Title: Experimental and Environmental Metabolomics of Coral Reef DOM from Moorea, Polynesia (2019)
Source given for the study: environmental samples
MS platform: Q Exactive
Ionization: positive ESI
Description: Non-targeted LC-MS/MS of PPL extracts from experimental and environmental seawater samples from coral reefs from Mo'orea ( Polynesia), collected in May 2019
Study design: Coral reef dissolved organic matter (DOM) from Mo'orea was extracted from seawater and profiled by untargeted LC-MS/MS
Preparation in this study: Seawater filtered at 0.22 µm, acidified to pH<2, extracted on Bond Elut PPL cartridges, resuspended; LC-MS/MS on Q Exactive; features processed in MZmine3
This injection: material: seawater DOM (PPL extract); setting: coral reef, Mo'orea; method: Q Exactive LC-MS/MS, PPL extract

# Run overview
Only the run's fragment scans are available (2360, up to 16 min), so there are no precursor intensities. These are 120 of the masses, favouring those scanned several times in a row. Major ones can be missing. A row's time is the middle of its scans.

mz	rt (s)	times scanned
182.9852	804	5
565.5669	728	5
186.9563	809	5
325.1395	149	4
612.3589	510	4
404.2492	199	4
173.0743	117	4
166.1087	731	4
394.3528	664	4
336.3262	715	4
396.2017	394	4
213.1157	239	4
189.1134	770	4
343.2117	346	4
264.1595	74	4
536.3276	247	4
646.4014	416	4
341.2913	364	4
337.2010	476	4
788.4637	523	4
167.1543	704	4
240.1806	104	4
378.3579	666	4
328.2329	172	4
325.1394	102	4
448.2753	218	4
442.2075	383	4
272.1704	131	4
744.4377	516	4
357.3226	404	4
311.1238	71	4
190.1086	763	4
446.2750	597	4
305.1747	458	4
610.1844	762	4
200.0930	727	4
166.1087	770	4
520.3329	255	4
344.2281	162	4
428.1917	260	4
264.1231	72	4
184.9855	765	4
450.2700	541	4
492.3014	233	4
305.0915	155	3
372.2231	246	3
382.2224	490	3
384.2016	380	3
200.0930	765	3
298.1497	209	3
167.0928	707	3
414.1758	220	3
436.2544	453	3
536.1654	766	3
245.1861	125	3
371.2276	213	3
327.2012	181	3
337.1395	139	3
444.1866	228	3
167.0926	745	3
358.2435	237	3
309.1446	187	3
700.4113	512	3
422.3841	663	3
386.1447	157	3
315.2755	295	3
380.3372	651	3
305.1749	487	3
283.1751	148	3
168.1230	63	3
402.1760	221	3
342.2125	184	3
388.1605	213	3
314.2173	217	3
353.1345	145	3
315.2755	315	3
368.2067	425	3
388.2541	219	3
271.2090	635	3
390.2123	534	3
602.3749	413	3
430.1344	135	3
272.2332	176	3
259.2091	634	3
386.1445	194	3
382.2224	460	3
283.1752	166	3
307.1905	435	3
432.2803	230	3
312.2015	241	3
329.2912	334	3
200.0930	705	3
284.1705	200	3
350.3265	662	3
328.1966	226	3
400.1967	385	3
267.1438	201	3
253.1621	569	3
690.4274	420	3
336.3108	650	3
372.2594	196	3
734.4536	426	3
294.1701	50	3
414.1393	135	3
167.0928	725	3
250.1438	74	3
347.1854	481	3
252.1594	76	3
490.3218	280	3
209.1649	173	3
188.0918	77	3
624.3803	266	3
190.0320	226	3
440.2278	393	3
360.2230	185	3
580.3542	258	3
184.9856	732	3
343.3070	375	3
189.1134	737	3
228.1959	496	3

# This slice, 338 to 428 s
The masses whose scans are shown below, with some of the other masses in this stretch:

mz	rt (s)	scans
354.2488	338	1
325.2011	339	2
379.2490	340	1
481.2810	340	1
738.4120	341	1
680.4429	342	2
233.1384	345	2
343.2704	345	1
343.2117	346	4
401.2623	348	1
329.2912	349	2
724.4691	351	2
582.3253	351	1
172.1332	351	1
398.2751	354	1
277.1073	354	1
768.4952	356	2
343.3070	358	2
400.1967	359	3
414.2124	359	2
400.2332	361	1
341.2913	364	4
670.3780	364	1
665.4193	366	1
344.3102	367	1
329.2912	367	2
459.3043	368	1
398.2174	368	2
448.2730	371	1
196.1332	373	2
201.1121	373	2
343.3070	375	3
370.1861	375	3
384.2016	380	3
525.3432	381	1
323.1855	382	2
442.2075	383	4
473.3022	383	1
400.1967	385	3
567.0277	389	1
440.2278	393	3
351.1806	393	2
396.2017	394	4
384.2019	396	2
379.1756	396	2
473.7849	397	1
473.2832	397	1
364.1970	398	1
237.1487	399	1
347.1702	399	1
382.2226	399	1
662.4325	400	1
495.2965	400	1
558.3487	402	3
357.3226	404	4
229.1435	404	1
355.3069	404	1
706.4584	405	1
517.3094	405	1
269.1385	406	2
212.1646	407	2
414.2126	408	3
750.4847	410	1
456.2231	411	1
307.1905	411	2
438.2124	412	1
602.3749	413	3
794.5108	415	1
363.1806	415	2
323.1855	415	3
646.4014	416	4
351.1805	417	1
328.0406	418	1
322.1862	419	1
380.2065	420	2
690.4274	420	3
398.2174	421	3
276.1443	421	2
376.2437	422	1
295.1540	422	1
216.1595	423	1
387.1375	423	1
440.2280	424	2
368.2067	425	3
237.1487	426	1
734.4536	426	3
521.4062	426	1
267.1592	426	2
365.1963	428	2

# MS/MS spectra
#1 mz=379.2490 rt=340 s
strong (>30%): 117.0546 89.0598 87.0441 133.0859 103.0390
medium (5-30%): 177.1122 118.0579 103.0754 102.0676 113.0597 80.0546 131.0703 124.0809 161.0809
Tentative composition C22H35O5+.
Peak formulas, by exact mass:
m/z 161.0809 C7H13O4+
m/z 131.0703 C6H11O3+
m/z 117.0546 C5H9O3+
m/z 113.0597 C6H9O2+
m/z 103.0754 C5H11O2+
m/z 103.0390 C4H7O3+
m/z 87.0441 C4H7O2+

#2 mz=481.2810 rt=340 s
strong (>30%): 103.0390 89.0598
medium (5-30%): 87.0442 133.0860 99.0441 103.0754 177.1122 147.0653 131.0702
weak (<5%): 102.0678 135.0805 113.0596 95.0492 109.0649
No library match. Tentative formulas, best first: C26H41O8+, score 0.12. Fragments with one fitting formula: 147.0653 C6H11O4+, 133.0860 C6H13O3+, 131.0702 C6H11O3+, 103.0754 C5H11O2+, 103.0390 C4H7O3+, 99.0441 C5H7O2+, 89.0598 C4H9O2+, 87.0442 C4H7O2+. Commonly read as 133.0860 (polyethylene glycol unit), 89.0598 (polyethylene glycol unit), though other structures fit.

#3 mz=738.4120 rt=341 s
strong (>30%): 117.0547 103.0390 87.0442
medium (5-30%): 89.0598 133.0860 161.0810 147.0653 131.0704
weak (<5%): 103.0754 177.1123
Tentatively COC(=O)COCCOCCOCCOCCOCCOCCOCCOCCOCCOCCOCCOCCOCCOCC(=O)O (C31H60O18, [M+NH4]+). Likely class: Carboxylic acids and derivatives.
Structure candidates for C31H60O18 [M+NH4]+, most likely first:
COC(=O)COCCOCCOCCOCCOCCOCCOCCOCCOCCOCCOCCOCCOCCOCC(=O)O: 54%
not listed: 46%
Peak formulas, by exact mass:
m/z 161.0810 C7H13O4+
m/z 147.0653 C6H11O4+
m/z 133.0860 C6H13O3+
m/z 131.0704 C6H11O3+
m/z 117.0547 C5H9O3+
m/z 103.0754 C5H11O2+
m/z 103.0390 C4H7O3+
m/z 89.0598 C4H9O2+
m/z 87.0442 C4H7O2+

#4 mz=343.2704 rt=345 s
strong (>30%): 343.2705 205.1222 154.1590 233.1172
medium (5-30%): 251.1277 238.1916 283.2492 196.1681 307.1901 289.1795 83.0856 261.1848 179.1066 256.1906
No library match. No formula scored well. Neutral losses: C2H4O2 to 283.2492. Fragments with one fitting formula: 154.1590 C10H20N+, 83.0856 C6H11+.

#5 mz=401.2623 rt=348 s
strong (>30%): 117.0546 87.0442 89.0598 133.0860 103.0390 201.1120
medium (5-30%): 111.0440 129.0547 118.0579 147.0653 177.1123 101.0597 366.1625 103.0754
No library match. No formula scored well. Fragments with one fitting formula: 147.0653 C6H11O4+, 133.0860 C6H13O3+, 129.0547 C6H9O3+, 117.0546 C5H9O3+, 111.0440 C6H7O2+, 103.0754 C5H11O2+, 103.0390 C4H7O3+, 101.0597 C5H9O2+, 89.0598 C4H9O2+, 87.0442 C4H7O2+. Commonly read as 133.0860 (polyethylene glycol unit), 89.0598 (polyethylene glycol unit), though other structures fit.

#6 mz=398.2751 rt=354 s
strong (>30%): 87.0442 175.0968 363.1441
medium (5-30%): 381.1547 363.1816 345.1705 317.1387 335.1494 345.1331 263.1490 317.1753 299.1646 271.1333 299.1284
Likely formula C18H36O8 ([M+NH4]+, ion C18H40NO8+). Much of the strong signal is not assigned to this ion.

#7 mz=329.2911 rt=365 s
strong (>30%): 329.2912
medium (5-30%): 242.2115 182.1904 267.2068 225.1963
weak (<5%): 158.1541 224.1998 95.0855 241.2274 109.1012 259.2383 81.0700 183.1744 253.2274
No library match. Tentative formulas, best first: C17H37N4O2+, score 0.31. Fragments with one fitting formula: 158.1541 C9H20NO+, 109.1012 C8H13+, 95.0855 C7H11+, 81.0700 C6H9+.

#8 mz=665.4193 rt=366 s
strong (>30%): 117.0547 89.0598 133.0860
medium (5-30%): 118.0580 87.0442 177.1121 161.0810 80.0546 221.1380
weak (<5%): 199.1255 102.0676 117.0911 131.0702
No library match. No formula scored well. Fragments with one fitting formula: 161.0810 C7H13O4+, 133.0860 C6H13O3+, 117.0547 C5H9O3+, 89.0598 C4H9O2+, 87.0442 C4H7O2+. Commonly read as 133.0860 (polyethylene glycol unit), 89.0598 (polyethylene glycol unit), though other structures fit.

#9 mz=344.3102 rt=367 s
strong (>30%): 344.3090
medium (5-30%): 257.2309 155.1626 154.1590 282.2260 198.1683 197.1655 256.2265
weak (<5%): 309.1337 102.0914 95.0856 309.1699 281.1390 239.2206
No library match. No formula scored well. Fragments with one fitting formula: 154.1590 C10H20N+, 102.0914 C5H12NO+, 95.0856 C7H11+.

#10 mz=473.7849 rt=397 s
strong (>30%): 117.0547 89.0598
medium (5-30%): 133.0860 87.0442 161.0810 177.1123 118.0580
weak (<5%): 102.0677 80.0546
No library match. No formula scored well. Fragments with one fitting formula: 161.0810 C7H13O4+, 133.0860 C6H13O3+, 117.0547 C5H9O3+, 89.0598 C4H9O2+, 87.0442 C4H7O2+. Commonly read as 133.0860 (polyethylene glycol unit), 89.0598 (polyethylene glycol unit), though other structures fit.

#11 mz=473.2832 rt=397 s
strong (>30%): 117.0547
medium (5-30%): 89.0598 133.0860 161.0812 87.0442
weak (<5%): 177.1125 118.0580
Tentative composition C21H42N2NaO8+. This ion alone may not settle the call.
Peak formulas, by exact mass:
m/z 177.1125 C8H17O4+
m/z 161.0812 C7H13O4+
m/z 133.0860 C6H13O3+
m/z 117.0547 C5H9O3+
m/z 89.0598 C4H9O2+
m/z 87.0442 C4H7O2+

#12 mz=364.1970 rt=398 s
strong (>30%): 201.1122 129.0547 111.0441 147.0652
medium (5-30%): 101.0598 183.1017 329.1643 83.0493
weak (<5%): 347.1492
Tentatively 6-[4-(5-carboxypentanoyloxy)butoxy]-6-oxohexanoic acid, O=C(O)CCCCC(=O)OCCCCOC(=O)CCCCC(=O)O or a related isomer (C16H26O8, [M+NH4]+). Likely class: Carboxylic acids and derivatives.
Structure candidates for C16H26O8 [M+NH4]+, most likely first:
6-[4-(5-carboxypentanoyloxy)butoxy]-6-oxohexanoic acid, O=C(O)CCCCC(=O)OCCCCOC(=O)CCCCC(=O)O: 41%
6-[3-(5-carboxypentanoyloxy)butoxy]-6-oxohexanoic acid, CC(CCOC(=O)CCCCC(=O)O)OC(=O)CCCCC(=O)O: 15%
not listed: 44%
Peak formulas, by exact mass:
m/z 201.1122 C10H17O4+
m/z 183.1017 C10H15O3+
m/z 147.0652 C6H11O4+
m/z 129.0547 C6H9O3+
m/z 111.0441 C6H7O2+
m/z 101.0598 C5H9O2+
m/z 83.0493 C5H7O+

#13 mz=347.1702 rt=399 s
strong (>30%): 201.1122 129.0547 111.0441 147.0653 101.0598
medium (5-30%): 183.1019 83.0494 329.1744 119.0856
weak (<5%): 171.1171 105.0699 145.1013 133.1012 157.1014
Appears at about the same time as scan 12, and together they fit one molecule, C16H26O8, as [M+NH4]+ there and [M+H]+ here. The ion is then C16H27O8+.
Structure candidates for C16H26O8 [M+H]+, most likely first:
6-[4-(5-carboxypentanoyloxy)butoxy]-6-oxohexanoic acid, O=C(O)CCCCC(=O)OCCCCOC(=O)CCCCC(=O)O: 41%
6-[3-(5-carboxypentanoyloxy)butoxy]-6-oxohexanoic acid, CC(CCOC(=O)CCCCC(=O)O)OC(=O)CCCCC(=O)O: 15%
CC(COC(=O)CCCCC(=O)O)COC(=O)CCCCC(=O)O: 5%
not listed: 39%
Peak formulas, by exact mass:
m/z 201.1122 C10H17O4+
m/z 183.1019 C10H15O3+
m/z 171.1171 C13H15+
m/z 157.1014 C12H13+
m/z 147.0653 C6H11O4+
m/z 145.1013 C11H13+
m/z 133.1012 C10H13+
m/z 129.0547 C6H9O3+
m/z 119.0856 C9H11+
m/z 111.0441 C6H7O2+
m/z 105.0699 C8H9+
m/z 101.0598 C5H9O2+
m/z 83.0494 C5H7O+

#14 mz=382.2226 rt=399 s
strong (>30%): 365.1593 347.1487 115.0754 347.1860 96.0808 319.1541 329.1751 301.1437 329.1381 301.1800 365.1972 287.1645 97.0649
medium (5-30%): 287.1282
Ion formula C20H32NO6+; adduct and structure open.
Peak formulas, by exact mass:
m/z 347.1860 C20H27O5+ (loss of H2O + NH3)
m/z 329.1751 C20H25O4+ (loss of 2 H2O + NH3)
m/z 319.1541 C18H23O5+
m/z 301.1800 C19H25O3+
m/z 301.1437 C18H21O4+
m/z 287.1645 C18H23O3+
m/z 287.1282 C17H19O4+
m/z 115.0754 C6H11O2+
m/z 97.0649 C6H9O+

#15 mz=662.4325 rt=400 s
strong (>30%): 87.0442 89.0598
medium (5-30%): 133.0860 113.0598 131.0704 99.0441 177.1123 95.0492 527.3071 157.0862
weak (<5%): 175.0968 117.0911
Likely formula C30H60O14 ([M+NH4]+, ion C30H64NO14+).
Peak formulas, by exact mass:
m/z 177.1123 C8H17O4+
m/z 175.0968 C8H15O4+
m/z 157.0862 C8H13O3+
m/z 133.0860 C6H13O3+
m/z 131.0704 C6H11O3+
m/z 117.0911 C6H13O2+
m/z 113.0598 C6H9O2+
m/z 99.0441 C5H7O2+
m/z 95.0492 C6H7O+
m/z 89.0598 C4H9O2+
m/z 87.0442 C4H7O2+

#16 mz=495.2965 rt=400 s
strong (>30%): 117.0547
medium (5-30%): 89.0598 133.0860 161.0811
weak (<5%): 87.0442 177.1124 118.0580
Tentative composition C28H39N4O4+. The call may need more than this one scan.
Structure candidates for C28H38N4O4 [M+H]+, most likely first:
O=C1CC2NCCCNCCCCN(CCCN1)C(=O)CCc1ccc(O)c(c1)Oc1ccc2cc1 (in silico): 11%
not listed: 89%
Peak formulas, by exact mass:
m/z 161.0811 C7H13O4+
m/z 117.0547 C5H9O3+
m/z 87.0442 C4H7O2+

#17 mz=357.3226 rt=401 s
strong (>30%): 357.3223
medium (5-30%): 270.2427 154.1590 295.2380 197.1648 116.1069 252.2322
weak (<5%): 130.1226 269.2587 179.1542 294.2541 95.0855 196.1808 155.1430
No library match. Tentative formulas, best first: C19H41N4O2+, score 0.40. Fragments with one fitting formula: 155.1430 C10H19O+, 154.1590 C10H20N+, 130.1226 C7H16NO+, 116.1069 C6H14NO+, 95.0855 C7H11+.

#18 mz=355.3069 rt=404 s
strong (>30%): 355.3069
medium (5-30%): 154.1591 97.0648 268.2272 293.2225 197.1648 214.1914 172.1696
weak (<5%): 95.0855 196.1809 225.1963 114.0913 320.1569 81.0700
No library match. Tentative formulas, best first: C19H39N4O2+, score 0.30. Fragments with one fitting formula: 172.1696 C10H22NO+, 154.1591 C10H20N+, 114.0913 C6H12NO+, 97.0648 C6H9O+, 95.0855 C7H11+, 81.0700 C6H9+.

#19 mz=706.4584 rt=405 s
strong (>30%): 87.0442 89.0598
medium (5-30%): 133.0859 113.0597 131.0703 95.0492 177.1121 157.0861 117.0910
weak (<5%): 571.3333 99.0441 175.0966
Tentative composition C32H68NO15+.
Peak formulas, by exact mass:
m/z 177.1121 C8H17O4+
m/z 175.0966 C8H15O4+
m/z 157.0861 C8H13O3+
m/z 133.0859 C6H13O3+
m/z 131.0703 C6H11O3+
m/z 117.0910 C6H13O2+
m/z 113.0597 C6H9O2+
m/z 99.0441 C5H7O2+
m/z 95.0492 C6H7O+
m/z 89.0598 C4H9O2+
m/z 87.0442 C4H7O2+

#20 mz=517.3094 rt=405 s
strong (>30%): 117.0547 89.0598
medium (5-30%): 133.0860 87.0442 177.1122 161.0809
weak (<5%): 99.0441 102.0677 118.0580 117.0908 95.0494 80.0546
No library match. No formula scored well. Fragments with one fitting formula: 161.0809 C7H13O4+, 133.0860 C6H13O3+, 117.0547 C5H9O3+, 89.0598 C4H9O2+, 87.0442 C4H7O2+. Commonly read as 133.0860 (polyethylene glycol unit), 89.0598 (polyethylene glycol unit), though other structures fit.

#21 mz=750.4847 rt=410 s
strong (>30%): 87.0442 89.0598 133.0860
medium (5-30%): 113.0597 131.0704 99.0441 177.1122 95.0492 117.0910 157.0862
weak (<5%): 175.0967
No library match. Tentative formulas, best first: C34H72NO16+, score 0.41. Fragments with one fitting formula: 157.0862 C8H13O3+, 133.0860 C6H13O3+, 131.0704 C6H11O3+, 117.0910 C6H13O2+, 113.0597 C6H9O2+, 99.0441 C5H7O2+, 95.0492 C6H7O+, 89.0598 C4H9O2+, 87.0442 C4H7O2+. Commonly read as 133.0860 (polyethylene glycol unit), 89.0598 (polyethylene glycol unit), though other structures fit.

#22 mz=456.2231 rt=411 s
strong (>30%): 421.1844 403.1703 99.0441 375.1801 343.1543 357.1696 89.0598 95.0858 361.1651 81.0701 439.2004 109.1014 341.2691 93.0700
Likely formula C22H30O9 ([M+NH4]+, ion C22H34NO9+).
Peak formulas, by exact mass:
m/z 375.1801 C21H27O6+
m/z 361.1651 C20H25O6+
m/z 357.1696 C21H25O5+
m/z 343.1543 C20H23O5+
m/z 109.1014 C8H13+
m/z 99.0441 C5H7O2+
m/z 95.0858 C7H11+
m/z 93.0700 C7H9+
m/z 89.0598 C4H9O2+
m/z 81.0701 C6H9+

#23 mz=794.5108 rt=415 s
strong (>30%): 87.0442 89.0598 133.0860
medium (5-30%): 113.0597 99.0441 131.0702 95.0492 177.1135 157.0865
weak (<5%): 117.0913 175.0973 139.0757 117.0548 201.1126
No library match. No formula scored well. Fragments with one fitting formula: 133.0860 C6H13O3+, 131.0702 C6H11O3+, 113.0597 C6H9O2+, 99.0441 C5H7O2+, 95.0492 C6H7O+, 89.0598 C4H9O2+, 87.0442 C4H7O2+. Commonly read as 133.0860 (polyethylene glycol unit), 89.0598 (polyethylene glycol unit), though other structures fit.

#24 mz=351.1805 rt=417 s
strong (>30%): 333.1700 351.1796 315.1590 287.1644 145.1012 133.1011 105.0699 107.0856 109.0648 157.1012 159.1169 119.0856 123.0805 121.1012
Ion formula C19H27O6+; adduct and structure open.
Peak formulas, by exact mass:
m/z 351.1796 precursor
m/z 333.1700 C19H25O5+ (loss of H2O)
m/z 315.1590 C19H23O4+ (loss of 2 H2O)
m/z 287.1644 C18H23O3+ (loss of CH2O2 + H2O)
m/z 159.1169 C12H15+
m/z 157.1012 C12H13+
m/z 145.1012 C11H13+
m/z 133.1011 C10H13+
m/z 123.0805 C8H11O+
m/z 121.1012 C9H13+
m/z 119.0856 C9H11+
m/z 109.0648 C7H9O+
m/z 107.0856 C8H11+
m/z 105.0699 C8H9+

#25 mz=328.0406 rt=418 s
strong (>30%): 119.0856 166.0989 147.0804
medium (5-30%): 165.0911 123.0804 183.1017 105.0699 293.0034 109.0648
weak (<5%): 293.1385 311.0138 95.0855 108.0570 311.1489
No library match. Tentative formulas, best first: C14H15ClNO4S+, score 0.37. Fragments with one fitting formula: 123.0804 C8H11O+, 119.0856 C9H11+, 109.0648 C7H9O+, 105.0699 C8H9+.

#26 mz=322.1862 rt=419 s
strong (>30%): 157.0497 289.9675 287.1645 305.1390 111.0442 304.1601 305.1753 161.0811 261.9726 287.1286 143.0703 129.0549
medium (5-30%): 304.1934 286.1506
Tentative composition C14H28NO7+.

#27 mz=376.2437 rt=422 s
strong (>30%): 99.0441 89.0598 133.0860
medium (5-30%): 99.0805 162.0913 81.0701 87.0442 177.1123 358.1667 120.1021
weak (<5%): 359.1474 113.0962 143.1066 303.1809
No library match. Tentative formulas, best first: C17H34N3O6+, score 0.13. Fragments with one fitting formula: 133.0860 C6H13O3+, 120.1021 C5H14NO2+, 99.0805 C6H11O+, 99.0441 C5H7O2+, 89.0598 C4H9O2+, 87.0442 C4H7O2+, 81.0701 C6H9+. Commonly read as 133.0860 (polyethylene glycol unit), 89.0598 (polyethylene glycol unit), though other structures fit.

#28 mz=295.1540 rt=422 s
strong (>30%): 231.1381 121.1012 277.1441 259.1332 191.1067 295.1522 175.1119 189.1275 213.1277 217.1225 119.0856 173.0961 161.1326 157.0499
Likely formula C16H22O5 ([M+H]+, ion C16H23O5+).
Peak formulas, by exact mass:
m/z 295.1522 precursor
m/z 277.1441 C16H21O4+ (loss of H2O)
m/z 259.1332 C16H19O3+ (loss of 2 H2O)
m/z 231.1381 C15H19O2+ (loss of CH2O2 + H2O)
m/z 217.1225 C14H17O2+ (loss of C2H6O3)
m/z 213.1277 C15H17O+
m/z 191.1067 C12H15O2+
m/z 189.1275 C13H17O+
m/z 175.1119 C12H15O+
m/z 173.0961 C12H13O+
m/z 161.1326 C12H17+
m/z 157.0499 C7H9O4+
m/z 121.1012 C9H13+
m/z 119.0856 C9H11+

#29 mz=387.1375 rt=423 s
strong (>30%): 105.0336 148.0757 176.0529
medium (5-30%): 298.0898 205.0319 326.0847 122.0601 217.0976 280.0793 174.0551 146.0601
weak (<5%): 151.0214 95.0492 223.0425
Likely formula C20H22N2O4S ([M+H]+, ion C20H23N2O4S+).
Peak formulas, by exact mass:
m/z 326.0847 C18H16NO3S+ (loss of C2H7NO)
m/z 298.0898 C17H16NO2S+ (loss of C3H7NO2)
m/z 280.0793 C17H14NOS+
m/z 217.0976 C12H13N2O2+
m/z 205.0319 C11H9O2S+
m/z 176.0529 C10H10NS+
m/z 174.0551 C10H8NO2+
m/z 148.0757 C9H10NO+
m/z 146.0601 C9H8NO+
m/z 122.0601 C7H8NO+
m/z 105.0336 C7H5O+

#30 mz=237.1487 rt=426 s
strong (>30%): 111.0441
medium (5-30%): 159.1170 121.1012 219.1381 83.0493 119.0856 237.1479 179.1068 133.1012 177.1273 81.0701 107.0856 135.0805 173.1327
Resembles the [M+H]+ spectrum of 7-methylidene-10-oxo-4-propan-2-ylundec-5-enoic acid (C=C(C=CC(CCC(=O)O)C(C)C)CCC(C)=O, m/z 253.1798); the precursor differs by -CH4. 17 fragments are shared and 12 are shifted. That gives C14H20O3 ([M+H]+). The formula is firmer than the structure.
Peak formulas, by exact mass:
m/z 237.1479 precursor
m/z 219.1381 C14H19O2+ (loss of H2O)
m/z 179.1068 C11H15O2+ (loss of C3H6O)
m/z 177.1273 C12H17O+ (loss of C2H4O2)
m/z 173.1327 C13H17+ (loss of CH2O2 + H2O)
m/z 159.1170 C12H15+ (loss of C2H6O3)
m/z 133.1012 C10H13+
m/z 121.1012 C9H13+
m/z 119.0856 C9H11+
m/z 111.0441 C6H7O2+
m/z 107.0856 C8H11+
m/z 81.0701 C6H9+

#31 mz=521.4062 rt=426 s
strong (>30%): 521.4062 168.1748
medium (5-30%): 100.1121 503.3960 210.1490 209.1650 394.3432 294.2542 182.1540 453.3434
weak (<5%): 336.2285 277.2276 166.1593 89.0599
Likely formula C29H52N4O4 ([M+H]+, ion C29H53N4O4+).
Peak formulas, by exact mass:
m/z 521.4062 precursor
m/z 503.3960 C29H51N4O3+ (loss of H2O)
m/z 453.3434 C24H45N4O4+ (loss of C5H8)
m/z 394.3432 C23H44N3O2+
m/z 336.2285 C18H30N3O3+
m/z 294.2542 C17H32N3O+
m/z 277.2276 C17H29N2O+
m/z 210.1490 C12H20NO2+
m/z 209.1650 C12H21N2O+
m/z 182.1540 C11H20NO+
m/z 168.1748 C11H22N+
m/z 166.1593 C11H20N+
m/z 100.1121 C6H14N+

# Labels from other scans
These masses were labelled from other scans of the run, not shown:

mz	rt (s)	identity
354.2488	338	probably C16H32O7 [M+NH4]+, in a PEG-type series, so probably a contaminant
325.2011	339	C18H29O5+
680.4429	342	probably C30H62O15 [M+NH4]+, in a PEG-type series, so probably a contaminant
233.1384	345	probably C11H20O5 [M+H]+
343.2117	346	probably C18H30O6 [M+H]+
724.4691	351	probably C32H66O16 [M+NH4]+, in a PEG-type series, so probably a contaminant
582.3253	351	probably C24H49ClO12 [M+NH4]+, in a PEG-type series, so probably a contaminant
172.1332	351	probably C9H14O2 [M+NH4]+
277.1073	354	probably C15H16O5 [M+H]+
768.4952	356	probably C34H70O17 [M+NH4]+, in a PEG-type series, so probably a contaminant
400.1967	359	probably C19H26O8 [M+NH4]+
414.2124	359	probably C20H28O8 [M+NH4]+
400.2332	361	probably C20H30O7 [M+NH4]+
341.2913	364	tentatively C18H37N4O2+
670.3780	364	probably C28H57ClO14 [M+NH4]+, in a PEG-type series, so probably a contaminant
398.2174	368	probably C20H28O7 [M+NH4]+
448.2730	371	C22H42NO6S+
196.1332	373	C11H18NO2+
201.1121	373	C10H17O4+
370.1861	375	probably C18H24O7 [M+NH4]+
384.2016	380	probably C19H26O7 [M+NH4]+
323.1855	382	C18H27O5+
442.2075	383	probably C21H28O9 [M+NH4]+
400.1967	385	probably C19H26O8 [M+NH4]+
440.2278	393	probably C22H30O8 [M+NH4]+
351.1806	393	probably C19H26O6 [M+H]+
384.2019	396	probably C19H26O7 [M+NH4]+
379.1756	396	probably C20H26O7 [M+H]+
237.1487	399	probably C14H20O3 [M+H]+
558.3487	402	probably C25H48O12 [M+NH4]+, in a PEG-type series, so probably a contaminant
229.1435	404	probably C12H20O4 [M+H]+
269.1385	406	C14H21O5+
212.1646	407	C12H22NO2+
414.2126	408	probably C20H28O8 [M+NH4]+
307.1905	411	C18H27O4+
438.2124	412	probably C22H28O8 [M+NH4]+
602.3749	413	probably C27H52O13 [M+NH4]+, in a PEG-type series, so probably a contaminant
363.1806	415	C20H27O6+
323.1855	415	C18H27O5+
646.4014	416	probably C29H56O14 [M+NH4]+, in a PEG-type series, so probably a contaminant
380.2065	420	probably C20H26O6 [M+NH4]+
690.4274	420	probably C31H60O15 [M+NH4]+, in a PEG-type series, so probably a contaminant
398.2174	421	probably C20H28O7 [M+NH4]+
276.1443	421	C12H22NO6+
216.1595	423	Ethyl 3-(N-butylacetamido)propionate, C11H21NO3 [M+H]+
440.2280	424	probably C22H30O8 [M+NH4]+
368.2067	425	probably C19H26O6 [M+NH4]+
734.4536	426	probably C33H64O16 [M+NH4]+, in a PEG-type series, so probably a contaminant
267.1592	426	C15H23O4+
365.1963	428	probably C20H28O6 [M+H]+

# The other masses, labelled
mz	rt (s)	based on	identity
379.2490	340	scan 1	tentatively C22H35O5+
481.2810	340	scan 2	unlabelled
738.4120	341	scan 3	tentatively COC(=O)COCCOCCOCCOCCOCCOCCOCCOCCOCCOCCOCCOCCOCCOCC(=O)O, C31H60O18 [M+NH4]+, usually a lab contaminant
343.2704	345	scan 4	unlabelled
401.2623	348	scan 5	unlabelled
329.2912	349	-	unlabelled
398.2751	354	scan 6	probably C18H36O8 [M+NH4]+ (the spectrum may be mixed), in a PEG-type series, so probably a contaminant
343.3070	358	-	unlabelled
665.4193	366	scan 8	unlabelled
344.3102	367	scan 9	unlabelled
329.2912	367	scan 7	unlabelled
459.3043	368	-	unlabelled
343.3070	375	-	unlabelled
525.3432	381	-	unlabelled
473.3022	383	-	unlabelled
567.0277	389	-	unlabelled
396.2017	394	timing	probably [M+NH4]+ of the molecule that gives 379.1756 (C20H26O7)
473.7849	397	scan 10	unlabelled
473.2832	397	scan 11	tentatively C21H42N2NaO8+
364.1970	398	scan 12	tentatively 6-[4-(5-carboxypentanoyloxy)butoxy]-6-oxohexanoic acid or an isomer, C16H26O8 [M+NH4]+, usually a lab contaminant
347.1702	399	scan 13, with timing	probably [M+H]+ of the molecule that gives 364.1970 (C16H26O8), usually a lab contaminant
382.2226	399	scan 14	C20H32NO6+
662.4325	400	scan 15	probably C30H60O14 [M+NH4]+, in a PEG-type series, so probably a contaminant
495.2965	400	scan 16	tentatively C28H39N4O4+
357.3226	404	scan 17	unlabelled
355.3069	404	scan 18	unlabelled
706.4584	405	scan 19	tentatively C32H68NO15+, in a PEG-type series, so probably a contaminant
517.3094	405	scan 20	unlabelled
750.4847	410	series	probably an ethoxylated polymer, in a series 44.026 Da apart in neutral mass
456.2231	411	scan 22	probably C22H30O9 [M+NH4]+
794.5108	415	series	probably an ethoxylated polymer, in a series 44.026 Da apart in neutral mass
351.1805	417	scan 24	C19H27O6+
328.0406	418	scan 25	unlabelled
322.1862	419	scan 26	tentatively C14H28NO7+
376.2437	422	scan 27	unlabelled
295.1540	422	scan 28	probably C16H22O5 [M+H]+
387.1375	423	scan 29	probably C20H22N2O4S [M+H]+
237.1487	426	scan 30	probably C14H20O3 [M+H]+
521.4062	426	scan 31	probably C29H52N4O4 [M+H]+

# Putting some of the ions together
- At 396 s, 2 masses probably come from one molecule, C20H26O7: 379.1756 [M+H]+ and 396.2017 [M+NH4]+.
- At 398 s, 2 masses probably come from one molecule, tentatively 6-[4-(5-carboxypentanoyloxy)butoxy]-6-oxohexanoic acid or an isomer (C16H26O8), usually a lab contaminant: 364.1970 [M+NH4]+ and 347.1702 [M+H]+.